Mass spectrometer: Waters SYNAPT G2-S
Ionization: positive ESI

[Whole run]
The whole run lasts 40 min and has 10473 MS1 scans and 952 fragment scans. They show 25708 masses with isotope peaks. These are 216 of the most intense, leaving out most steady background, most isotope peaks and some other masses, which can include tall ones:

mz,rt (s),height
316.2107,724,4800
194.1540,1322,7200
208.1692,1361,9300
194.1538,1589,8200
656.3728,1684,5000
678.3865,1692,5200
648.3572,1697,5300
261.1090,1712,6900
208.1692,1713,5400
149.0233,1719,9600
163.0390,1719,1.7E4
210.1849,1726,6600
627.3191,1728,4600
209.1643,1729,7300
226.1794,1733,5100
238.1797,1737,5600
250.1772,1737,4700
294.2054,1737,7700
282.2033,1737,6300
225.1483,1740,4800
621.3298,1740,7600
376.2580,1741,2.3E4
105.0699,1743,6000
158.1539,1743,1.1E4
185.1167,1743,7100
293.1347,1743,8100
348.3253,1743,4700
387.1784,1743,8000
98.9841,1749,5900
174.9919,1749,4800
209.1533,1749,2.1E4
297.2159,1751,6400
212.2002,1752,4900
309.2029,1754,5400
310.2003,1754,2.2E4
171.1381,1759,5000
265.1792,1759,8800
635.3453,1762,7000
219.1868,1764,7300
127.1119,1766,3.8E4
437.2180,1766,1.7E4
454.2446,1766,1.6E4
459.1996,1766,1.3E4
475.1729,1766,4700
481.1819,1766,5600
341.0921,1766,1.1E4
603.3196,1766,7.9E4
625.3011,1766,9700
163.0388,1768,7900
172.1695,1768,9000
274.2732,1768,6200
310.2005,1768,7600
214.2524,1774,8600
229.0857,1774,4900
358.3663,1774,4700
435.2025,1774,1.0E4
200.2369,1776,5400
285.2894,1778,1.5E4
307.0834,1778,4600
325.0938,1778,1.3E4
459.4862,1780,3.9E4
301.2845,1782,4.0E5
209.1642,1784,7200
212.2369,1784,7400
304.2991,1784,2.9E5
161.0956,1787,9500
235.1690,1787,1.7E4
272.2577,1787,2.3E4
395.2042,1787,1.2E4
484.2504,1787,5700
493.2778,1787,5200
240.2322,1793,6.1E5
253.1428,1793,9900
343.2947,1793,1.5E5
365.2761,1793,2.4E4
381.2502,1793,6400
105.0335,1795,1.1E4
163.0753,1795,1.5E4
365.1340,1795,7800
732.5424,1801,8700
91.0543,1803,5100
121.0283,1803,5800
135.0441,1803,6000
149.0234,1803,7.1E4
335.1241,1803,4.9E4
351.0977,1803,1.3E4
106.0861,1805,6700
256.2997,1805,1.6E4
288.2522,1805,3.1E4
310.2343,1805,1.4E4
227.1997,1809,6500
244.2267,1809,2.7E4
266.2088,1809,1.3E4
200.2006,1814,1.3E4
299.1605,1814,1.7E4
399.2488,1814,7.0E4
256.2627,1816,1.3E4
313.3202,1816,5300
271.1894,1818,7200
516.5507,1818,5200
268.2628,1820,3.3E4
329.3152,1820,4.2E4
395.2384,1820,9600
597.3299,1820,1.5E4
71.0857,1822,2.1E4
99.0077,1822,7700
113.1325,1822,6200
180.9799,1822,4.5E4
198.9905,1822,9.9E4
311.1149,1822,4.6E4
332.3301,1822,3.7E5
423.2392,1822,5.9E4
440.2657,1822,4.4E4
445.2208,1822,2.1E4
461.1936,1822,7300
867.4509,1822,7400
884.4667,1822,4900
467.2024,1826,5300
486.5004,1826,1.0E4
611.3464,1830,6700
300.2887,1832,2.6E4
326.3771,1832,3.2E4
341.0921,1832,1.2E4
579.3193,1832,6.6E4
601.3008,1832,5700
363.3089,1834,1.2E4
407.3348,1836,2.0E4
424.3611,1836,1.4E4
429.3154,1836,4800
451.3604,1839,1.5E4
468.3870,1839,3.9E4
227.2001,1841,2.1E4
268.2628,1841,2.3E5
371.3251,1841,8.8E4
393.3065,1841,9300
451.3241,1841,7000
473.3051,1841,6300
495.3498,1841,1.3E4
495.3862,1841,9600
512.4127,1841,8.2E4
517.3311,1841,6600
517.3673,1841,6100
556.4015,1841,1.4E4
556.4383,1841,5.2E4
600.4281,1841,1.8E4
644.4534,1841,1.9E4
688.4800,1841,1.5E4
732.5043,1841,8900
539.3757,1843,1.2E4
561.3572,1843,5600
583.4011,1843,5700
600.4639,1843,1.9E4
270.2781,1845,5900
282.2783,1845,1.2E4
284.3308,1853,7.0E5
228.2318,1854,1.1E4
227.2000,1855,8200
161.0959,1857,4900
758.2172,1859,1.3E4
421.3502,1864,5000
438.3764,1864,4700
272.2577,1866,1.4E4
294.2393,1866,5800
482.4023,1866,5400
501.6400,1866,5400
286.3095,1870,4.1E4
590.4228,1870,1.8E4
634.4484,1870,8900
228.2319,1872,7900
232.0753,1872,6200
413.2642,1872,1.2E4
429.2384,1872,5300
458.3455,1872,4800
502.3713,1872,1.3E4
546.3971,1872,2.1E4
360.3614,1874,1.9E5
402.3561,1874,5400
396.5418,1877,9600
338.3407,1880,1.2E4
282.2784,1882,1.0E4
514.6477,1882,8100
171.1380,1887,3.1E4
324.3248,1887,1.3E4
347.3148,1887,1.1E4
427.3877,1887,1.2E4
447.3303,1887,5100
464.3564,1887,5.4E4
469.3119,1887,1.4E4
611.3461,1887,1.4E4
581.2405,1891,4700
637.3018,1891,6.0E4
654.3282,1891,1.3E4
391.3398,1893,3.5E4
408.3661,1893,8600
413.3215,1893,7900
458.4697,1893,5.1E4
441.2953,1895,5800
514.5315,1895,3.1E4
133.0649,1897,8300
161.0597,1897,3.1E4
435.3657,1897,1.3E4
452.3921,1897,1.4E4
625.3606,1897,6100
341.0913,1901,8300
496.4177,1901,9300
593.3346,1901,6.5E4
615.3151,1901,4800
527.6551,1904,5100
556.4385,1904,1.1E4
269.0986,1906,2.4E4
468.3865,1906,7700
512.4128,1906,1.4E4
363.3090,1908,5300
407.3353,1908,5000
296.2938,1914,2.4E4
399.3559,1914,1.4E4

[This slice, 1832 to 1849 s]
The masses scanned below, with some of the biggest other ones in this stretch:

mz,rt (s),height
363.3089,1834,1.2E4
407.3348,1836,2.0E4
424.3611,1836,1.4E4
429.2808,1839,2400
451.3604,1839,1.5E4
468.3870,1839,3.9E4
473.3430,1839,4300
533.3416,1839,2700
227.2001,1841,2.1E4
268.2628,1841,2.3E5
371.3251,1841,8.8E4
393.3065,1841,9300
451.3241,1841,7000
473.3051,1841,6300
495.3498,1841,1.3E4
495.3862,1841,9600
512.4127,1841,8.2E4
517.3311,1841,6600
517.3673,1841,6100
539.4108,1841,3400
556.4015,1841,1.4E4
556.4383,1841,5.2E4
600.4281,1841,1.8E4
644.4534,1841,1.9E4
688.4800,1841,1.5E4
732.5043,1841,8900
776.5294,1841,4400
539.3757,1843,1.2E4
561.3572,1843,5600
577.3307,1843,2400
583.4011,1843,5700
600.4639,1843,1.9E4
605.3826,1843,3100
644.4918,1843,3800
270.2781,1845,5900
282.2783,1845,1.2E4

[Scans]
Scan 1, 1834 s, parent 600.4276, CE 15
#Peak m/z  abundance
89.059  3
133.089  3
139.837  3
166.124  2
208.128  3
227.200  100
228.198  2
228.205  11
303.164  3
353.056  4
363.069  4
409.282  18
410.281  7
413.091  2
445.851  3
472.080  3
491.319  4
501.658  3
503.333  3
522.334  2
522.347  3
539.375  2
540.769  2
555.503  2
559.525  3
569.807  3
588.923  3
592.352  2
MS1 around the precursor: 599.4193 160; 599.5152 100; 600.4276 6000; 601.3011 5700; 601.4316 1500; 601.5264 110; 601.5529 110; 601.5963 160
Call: Ion C29H62NO11+, likely [M+NH4]+ of C29H58O11; structure open. A better scan would help confirm this. Estimated probability 0.91.
Possible structures for C29H58O11 [M+NH4]+ (probability): CCCCCCCCCCCC(=O)OCCOCCOCCOCCOCC(O)COCCOCCOCCO (in silico) (4%) | CCCCCCCCCCCC(=O)OCCOCC(O)COCCOCCOCCOCCOCCOCCO (in silico) (4%) | CCCCCCCCCCCC(=O)OCCOCCOCCOCCOCCOCCOCCOCC(O)CO (in silico) (3%) | none of these (89%)
Peak assignments: 227.200 C14H27O2+ | 409.282 C20H41O8+

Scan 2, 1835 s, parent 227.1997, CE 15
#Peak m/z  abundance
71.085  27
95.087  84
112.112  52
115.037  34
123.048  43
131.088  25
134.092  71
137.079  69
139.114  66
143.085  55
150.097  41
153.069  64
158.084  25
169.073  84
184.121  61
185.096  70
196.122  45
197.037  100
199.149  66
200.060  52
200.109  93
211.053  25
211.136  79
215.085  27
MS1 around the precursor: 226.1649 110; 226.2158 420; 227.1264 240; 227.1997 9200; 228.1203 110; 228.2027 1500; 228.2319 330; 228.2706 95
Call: Appears at about the same time as scan 1, whose fragments include this mass, so it may be a piece broken off in the ion source. From this scan alone: Small ions: 95.087 C7H11+, 71.085 C5H11+.

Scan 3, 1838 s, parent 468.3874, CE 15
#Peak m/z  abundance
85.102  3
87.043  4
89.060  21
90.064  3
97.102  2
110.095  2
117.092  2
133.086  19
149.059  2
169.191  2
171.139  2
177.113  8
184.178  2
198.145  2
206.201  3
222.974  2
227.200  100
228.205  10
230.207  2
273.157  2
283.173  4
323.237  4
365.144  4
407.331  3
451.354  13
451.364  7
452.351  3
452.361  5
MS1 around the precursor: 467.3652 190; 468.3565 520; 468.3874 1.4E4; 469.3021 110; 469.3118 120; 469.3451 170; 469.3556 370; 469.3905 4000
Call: Tentative composition C24H54NO7+. This spectrum alone may not be enough to confirm it. Estimated probability 0.84.
Possible structures for C24H50O7 [M+NH4]+ (probability): CCCCCCCCCCOCC(C)OCC(C)OCCOCCOCCOCCO (in silico) (11%) | none of these (89%)
Peak assignments: 227.200 C14H27O2+ | 451.364 C24H51O7+ | 452.361 C23H50NO7+

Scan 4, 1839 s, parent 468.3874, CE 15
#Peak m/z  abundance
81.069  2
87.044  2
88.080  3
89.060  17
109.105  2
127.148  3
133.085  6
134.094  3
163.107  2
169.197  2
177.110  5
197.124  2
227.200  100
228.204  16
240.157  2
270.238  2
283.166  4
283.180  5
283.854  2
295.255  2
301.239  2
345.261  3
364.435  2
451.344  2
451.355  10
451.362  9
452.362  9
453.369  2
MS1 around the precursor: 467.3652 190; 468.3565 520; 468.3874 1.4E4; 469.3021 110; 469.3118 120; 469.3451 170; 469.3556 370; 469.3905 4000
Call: Tentative composition C24H54NO7+. This spectrum alone may not be enough to confirm it. Estimated probability 0.76.
Possible structures for C24H50O7 [M+NH4]+ (probability): CCCCCCCCCCOCC(C)OCC(C)OCCOCCOCCOCCO (in silico) (11%) | none of these (89%)
Peak assignments: 227.200 C14H27O2+ | 451.362 C24H51O7+

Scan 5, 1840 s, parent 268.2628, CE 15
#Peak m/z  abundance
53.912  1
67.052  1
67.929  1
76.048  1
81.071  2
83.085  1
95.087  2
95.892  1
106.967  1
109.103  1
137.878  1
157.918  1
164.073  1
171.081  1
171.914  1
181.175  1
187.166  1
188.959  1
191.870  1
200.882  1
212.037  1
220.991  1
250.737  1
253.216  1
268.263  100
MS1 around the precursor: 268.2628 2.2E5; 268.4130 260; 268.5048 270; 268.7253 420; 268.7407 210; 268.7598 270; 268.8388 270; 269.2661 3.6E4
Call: Small ions: 95.087 C7H11+, 83.085 C6H11+, 81.071 C6H9+.

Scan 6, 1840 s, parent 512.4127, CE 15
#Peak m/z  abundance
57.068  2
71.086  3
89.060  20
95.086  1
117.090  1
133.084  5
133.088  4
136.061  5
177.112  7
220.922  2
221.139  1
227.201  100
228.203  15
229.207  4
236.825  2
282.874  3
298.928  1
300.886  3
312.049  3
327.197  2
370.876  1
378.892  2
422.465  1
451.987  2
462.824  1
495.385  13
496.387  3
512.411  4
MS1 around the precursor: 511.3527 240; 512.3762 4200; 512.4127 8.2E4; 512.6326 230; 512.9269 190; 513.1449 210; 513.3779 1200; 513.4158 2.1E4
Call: Ion C26H58NO8+, likely [M+NH4]+ of C26H54O8; structure open. Estimated probability 0.95.
Possible structures for C26H54O8 [M+NH4]+ (probability): Dodecylheptaglycol, CCCCCCCCCCCCOCCOCCOCCOCCOCCOCCOCCO (49%) | none of these (51%)
Peak assignments: 89.060 C4H9O2+ | 133.084 C6H13O3+ | 177.112 C8H17O4+ | 227.201 C14H27O2+ | 495.385 C26H55O8+ | 512.411 C26H58NO8+ precursor

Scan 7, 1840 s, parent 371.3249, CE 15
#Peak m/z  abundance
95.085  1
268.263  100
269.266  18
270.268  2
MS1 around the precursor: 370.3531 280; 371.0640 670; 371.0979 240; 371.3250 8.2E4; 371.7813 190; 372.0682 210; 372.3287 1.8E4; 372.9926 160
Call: Tentative composition C21H43N2O3+. Estimated probability 0.77.
Peak assignments: 268.263 C17H34NO+

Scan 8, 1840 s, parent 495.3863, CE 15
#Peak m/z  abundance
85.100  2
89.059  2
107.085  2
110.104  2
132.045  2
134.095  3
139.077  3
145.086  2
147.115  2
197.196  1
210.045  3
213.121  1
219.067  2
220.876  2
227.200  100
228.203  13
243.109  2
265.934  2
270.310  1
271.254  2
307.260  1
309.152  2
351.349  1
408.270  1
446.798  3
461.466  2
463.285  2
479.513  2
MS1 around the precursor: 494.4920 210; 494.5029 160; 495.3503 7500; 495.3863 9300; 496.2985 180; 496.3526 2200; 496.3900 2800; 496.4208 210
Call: Comes out with scan 6, and together they fit one molecule, C26H54O8, as [M+NH4]+ there and [M+H]+ here. The ion is then C26H55O8+.
Peak assignments: 227.200 C14H27O2+

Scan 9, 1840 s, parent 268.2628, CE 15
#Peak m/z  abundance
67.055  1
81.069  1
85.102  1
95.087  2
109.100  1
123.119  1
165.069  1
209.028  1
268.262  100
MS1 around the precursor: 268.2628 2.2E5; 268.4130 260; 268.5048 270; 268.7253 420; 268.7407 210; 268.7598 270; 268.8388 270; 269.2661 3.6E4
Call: Tentative composition C17H34NO+. Estimated probability 0.65.
Peak assignments: 67.055 C5H7+ | 81.069 C6H9+ | 85.102 C6H13+ | 95.087 C7H11+ | 109.100 C8H13+ | 268.262 C17H34NO+ precursor

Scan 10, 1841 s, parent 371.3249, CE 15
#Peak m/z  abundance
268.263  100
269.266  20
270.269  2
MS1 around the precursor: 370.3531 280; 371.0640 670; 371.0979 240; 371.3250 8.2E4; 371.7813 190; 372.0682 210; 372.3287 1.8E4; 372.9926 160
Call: Tentative composition C21H43N2O3+. Estimated probability 0.77.
Peak assignments: 268.263 C17H34NO+

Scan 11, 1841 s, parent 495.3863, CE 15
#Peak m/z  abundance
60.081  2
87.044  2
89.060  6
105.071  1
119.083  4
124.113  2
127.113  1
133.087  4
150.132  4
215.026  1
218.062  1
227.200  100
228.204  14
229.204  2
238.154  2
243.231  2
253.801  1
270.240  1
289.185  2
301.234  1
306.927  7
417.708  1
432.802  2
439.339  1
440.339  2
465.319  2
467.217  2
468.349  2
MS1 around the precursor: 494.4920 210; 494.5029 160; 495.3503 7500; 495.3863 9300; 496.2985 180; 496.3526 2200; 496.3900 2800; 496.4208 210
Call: Appears at about the same time as scan 6, and the two masses fit one molecule, C26H54O8, as [M+NH4]+ there and [M+H]+ here. So this ion is probably C26H55O8+.
Peak assignments: 89.060 C4H9O2+ | 133.087 C6H13O3+ | 227.200 C14H27O2+

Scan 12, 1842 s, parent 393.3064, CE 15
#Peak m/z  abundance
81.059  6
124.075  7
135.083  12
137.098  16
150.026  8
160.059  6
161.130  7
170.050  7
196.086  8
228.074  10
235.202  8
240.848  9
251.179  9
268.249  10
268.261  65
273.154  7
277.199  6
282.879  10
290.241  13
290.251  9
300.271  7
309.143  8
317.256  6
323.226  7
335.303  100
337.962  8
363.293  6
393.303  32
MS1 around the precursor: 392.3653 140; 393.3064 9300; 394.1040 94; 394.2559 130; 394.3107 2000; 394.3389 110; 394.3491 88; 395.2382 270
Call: Likely Myristamidopropyl betaine, CCCCCCCCCCCCCC(=O)NCCC[N+](C)(C)CC(=O)[O-] or a close isomer (C21H42N2O3, [M+Na]+). This ion alone may not settle the call. Estimated probability 0.70.
Peak assignments: 124.075 C7H10NO+ | 268.261 C17H34NO+ | 290.241 C17H33NNaO+ | 300.271 C21H34N+ | 323.226 C16H32N2NaO3+ | 363.293 C20H40N2NaO2+ | 393.303 C21H42N2NaO3+ precursor

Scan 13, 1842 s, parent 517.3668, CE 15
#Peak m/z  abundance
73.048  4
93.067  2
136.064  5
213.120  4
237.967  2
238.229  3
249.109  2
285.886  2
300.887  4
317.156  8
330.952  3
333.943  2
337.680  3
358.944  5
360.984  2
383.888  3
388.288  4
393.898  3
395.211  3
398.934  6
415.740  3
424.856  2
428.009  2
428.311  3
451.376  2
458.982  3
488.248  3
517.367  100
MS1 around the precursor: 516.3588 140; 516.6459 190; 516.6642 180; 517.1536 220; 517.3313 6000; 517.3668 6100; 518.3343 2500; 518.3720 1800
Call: Elutes with scan 6, and together they fit one molecule, C26H54O8, as [M+NH4]+ there and [M+Na]+ here. The ion is then C26H54NaO8+.

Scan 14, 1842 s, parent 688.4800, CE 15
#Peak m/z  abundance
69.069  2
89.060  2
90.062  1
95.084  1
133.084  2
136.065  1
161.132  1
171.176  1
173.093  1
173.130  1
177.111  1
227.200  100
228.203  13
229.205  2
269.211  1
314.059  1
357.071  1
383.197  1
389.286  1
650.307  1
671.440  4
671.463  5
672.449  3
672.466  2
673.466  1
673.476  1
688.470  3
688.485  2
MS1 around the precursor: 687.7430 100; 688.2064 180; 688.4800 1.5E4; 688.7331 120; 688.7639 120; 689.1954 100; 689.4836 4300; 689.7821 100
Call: Ion C33H70NO13+, likely [M+NH4]+ of C33H66O13; structure open. Estimated probability 0.92.
Possible structures for C33H66O13 [M+NH4]+ (probability): CCCCCCCCCCCC(=O)OCCOCCOCCOCCOCCOCC(O)COCCOCCOCCOCCO (in silico) (9%) | CCCCCCCCCCCC(=O)OCCOCCOCCOCCOCCOCCOCCOCCOCCOCC(O)CO (in silico) (5%) | none of these (86%)
Peak assignments: 227.200 C14H27O2+ | 688.485 C33H70NO13+ precursor

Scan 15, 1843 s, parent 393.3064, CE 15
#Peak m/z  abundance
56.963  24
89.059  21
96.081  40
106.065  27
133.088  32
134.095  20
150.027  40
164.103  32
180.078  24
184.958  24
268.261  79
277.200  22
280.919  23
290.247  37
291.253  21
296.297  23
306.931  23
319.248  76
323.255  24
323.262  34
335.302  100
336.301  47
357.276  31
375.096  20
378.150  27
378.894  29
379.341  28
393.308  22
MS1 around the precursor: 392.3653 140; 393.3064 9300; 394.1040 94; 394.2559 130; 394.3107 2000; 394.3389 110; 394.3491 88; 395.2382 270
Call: Likely Myristamidopropyl betaine, CCCCCCCCCCCCCC(=O)NCCC[N+](C)(C)CC(=O)[O-] or a close isomer (C21H42N2O3, [M+Na]+). This ion alone may not settle the call. Estimated probability 0.71.
Peak assignments: 96.081 C6H10N+ | 106.065 C7H8N+ | 164.103 C8H15NNaO+ | 268.261 C17H34NO+ | 296.297 C19H38NO+ | 323.262 C17H36N2NaO2+ | 393.308 C21H42N2NaO3+ precursor

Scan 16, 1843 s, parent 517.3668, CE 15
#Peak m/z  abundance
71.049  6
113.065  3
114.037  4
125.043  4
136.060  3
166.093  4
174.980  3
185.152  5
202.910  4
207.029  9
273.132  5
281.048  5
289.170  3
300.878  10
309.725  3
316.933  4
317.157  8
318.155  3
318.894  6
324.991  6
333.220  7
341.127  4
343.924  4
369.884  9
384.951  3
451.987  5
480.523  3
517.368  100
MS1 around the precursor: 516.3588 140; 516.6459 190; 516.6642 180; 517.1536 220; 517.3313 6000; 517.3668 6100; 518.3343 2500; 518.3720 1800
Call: Comes out with scan 6, and the two masses fit one molecule, C26H54O8, as [M+NH4]+ there and [M+Na]+ here. That would make the ion C26H54NaO8+.

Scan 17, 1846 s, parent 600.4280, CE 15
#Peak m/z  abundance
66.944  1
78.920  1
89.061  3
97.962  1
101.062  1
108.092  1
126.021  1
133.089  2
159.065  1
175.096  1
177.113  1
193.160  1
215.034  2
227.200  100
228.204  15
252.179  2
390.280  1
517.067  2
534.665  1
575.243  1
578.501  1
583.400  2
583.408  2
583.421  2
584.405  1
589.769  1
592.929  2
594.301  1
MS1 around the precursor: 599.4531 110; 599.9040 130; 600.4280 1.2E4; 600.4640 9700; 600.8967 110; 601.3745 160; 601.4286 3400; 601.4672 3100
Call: Ion C29H62NO11+, likely [M+NH4]+ of C29H58O11; structure open. Estimated probability 0.94.
Possible structures for C29H58O11 [M+NH4]+ (probability): CCCCCCCCCCCC(=O)OCCOCCOCCOCCOCC(O)COCCOCCOCCO (in silico) (5%) | CCCCCCCCCCCC(=O)OCCOCC(O)COCCOCCOCCOCCOCCOCCO (in silico) (4%) | CCCCCCCCCCCC(=O)OCCOCCOCCOCCOCCOCCOCCOCC(O)CO (in silico) (3%) | CCCCCCCCCCCC(=O)OCCOCCOCCOCC(O)COCCOCCOCCOCCO (in silico) (3%) | none of these (85%)
Peak assignments: 227.200 C14H27O2+

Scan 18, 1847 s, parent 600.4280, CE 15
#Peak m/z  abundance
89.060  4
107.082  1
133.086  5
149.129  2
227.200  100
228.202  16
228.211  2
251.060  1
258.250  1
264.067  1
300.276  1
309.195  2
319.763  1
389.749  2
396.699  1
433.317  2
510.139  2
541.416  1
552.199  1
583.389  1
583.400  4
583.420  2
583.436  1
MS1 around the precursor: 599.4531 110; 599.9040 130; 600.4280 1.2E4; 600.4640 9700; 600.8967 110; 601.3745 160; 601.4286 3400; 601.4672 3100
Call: Ion C29H62NO11+, likely [M+NH4]+ of C29H58O11; structure open. Estimated probability 0.95.
Possible structures for C29H58O11 [M+NH4]+ (probability): CCCCCCCCCCCC(=O)OCCOCCOCCOCCOCC(O)COCCOCCOCCO (in silico) (5%) | CCCCCCCCCCCC(=O)OCCOCC(O)COCCOCCOCCOCCOCCOCCO (in silico) (4%) | CCCCCCCCCCCC(=O)OCCOCCOCCOCCOCCOCCOCCOCC(O)CO (in silico) (3%) | CCCCCCCCCCCC(=O)OCCOCCOCCOCC(O)COCCOCCOCCOCCO (in silico) (3%) | none of these (85%)
Peak assignments: 89.060 C4H9O2+ | 133.086 C6H13O3+ | 227.200 C14H27O2+ | 583.400 C29H59O11+

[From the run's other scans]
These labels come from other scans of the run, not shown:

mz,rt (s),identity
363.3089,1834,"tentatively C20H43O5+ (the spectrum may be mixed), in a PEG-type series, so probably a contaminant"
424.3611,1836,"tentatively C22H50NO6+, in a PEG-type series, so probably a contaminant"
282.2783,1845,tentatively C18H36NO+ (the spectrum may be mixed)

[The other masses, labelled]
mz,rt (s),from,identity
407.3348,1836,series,"probably a PEG-type polymer or detergent, in a series with steps of C2H4O"
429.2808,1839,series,"probably a PEG-type polymer or detergent, in a series with steps of C2H4O"
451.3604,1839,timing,"probably [M+H]+ of the molecule that gives 468.3870 (tentatively C24H50O7), in a PEG-type series, so probably a contaminant"
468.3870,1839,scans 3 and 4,"tentatively C24H54NO7+, which with 451.3604 and 473.3430 fits [M+NH4]+ of C24H50O7, in a PEG-type series, so probably a contaminant"
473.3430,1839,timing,"probably [M+Na]+ of the molecule that gives 468.3870 (tentatively C24H50O7), in a PEG-type series, so probably a contaminant"
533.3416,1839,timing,"probably [M+K]+ of the molecule that gives 512.4127 (C26H54O8), in a PEG-type series, so probably a contaminant"
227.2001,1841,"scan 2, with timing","probably an in-source fragment of the molecule that gives 512.4127 (C26H54O8), in a PEG-type series, so probably a contaminant"
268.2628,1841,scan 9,tentatively C17H34NO+
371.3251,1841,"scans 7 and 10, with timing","probably [M+H]+ of the molecule that gives 393.3065 (likely Myristamidopropyl betaine or an isomer), usually a lab contaminant"
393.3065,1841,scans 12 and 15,"likely Myristamidopropyl betaine or an isomer, C21H42N2O3 [M+Na]+, usually a lab contaminant"
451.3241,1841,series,"probably a PEG-type polymer or detergent, in a series with steps of C2H4O"
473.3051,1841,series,"probably a PEG-type polymer or detergent, in a series with steps of C2H4O"
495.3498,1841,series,"probably a PEG-type polymer or detergent, in a series with steps of C2H4O"
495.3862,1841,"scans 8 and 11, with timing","probably [M+H]+ of the molecule that gives 512.4127 (C26H54O8), in a PEG-type series, so probably a contaminant"
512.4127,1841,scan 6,"probably C26H54O8 [M+NH4]+, in a PEG-type series, so probably a contaminant"
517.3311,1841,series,"probably a PEG-type polymer or detergent, in a series with steps of C2H4O"
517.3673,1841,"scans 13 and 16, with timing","probably [M+Na]+ of the molecule that gives 512.4127 (C26H54O8), in a PEG-type series, so probably a contaminant"
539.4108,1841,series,"probably a PEG-type polymer or detergent, in a series with steps of C2H4O"
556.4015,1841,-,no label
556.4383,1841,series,"probably a PEG-type polymer or detergent, in a series with steps of C2H4O"
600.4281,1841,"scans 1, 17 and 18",probably C29H58O11 [M+NH4]+
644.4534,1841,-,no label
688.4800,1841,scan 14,probably C33H66O13 [M+NH4]+
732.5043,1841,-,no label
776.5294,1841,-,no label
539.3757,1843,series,"probably a PEG-type polymer or detergent, in a series with steps of C2H4O"
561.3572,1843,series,"probably a PEG-type polymer or detergent, in a series with steps of C2H4O"
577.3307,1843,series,"probably a PEG-type polymer or detergent, in a series with steps of C2H4O"
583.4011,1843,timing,probably [M+H]+ of the molecule that gives 600.4281 (C29H58O11)
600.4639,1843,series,"probably a PEG-type polymer or detergent, in a series with steps of C2H4O"
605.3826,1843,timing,probably [M+Na]+ of the molecule that gives 600.4281 (C29H58O11)
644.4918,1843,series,"probably a PEG-type polymer or detergent, in a series with steps of C2H4O"
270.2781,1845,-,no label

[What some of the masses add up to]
- At 1839 s, 3 masses probably come from one molecule, C24H50O7, in a PEG-type series, so probably a contaminant: 468.3870 [M+NH4]+, 451.3604 [M+H]+ and 473.3430 [M+Na]+.
- At 1841 s, 2 masses probably come from one molecule, likely Myristamidopropyl betaine or an isomer (C21H42N2O3), usually a lab contaminant: 393.3065 [M+Na]+ and 371.3251 [M+H]+.
- At 1841 s, 5 masses probably come from one molecule, C26H54O8, in a PEG-type series, so probably a contaminant: 512.4127 [M+NH4]+, 495.3862 [M+H]+, 517.3673 [M+Na]+, 533.3416 [M+K]+ and 227.2001 fragment.
- At 1841 s, 3 masses probably come from one molecule, C29H58O11: 600.4281 [M+NH4]+, 583.4011 [M+H]+ and 605.3826 [M+Na]+.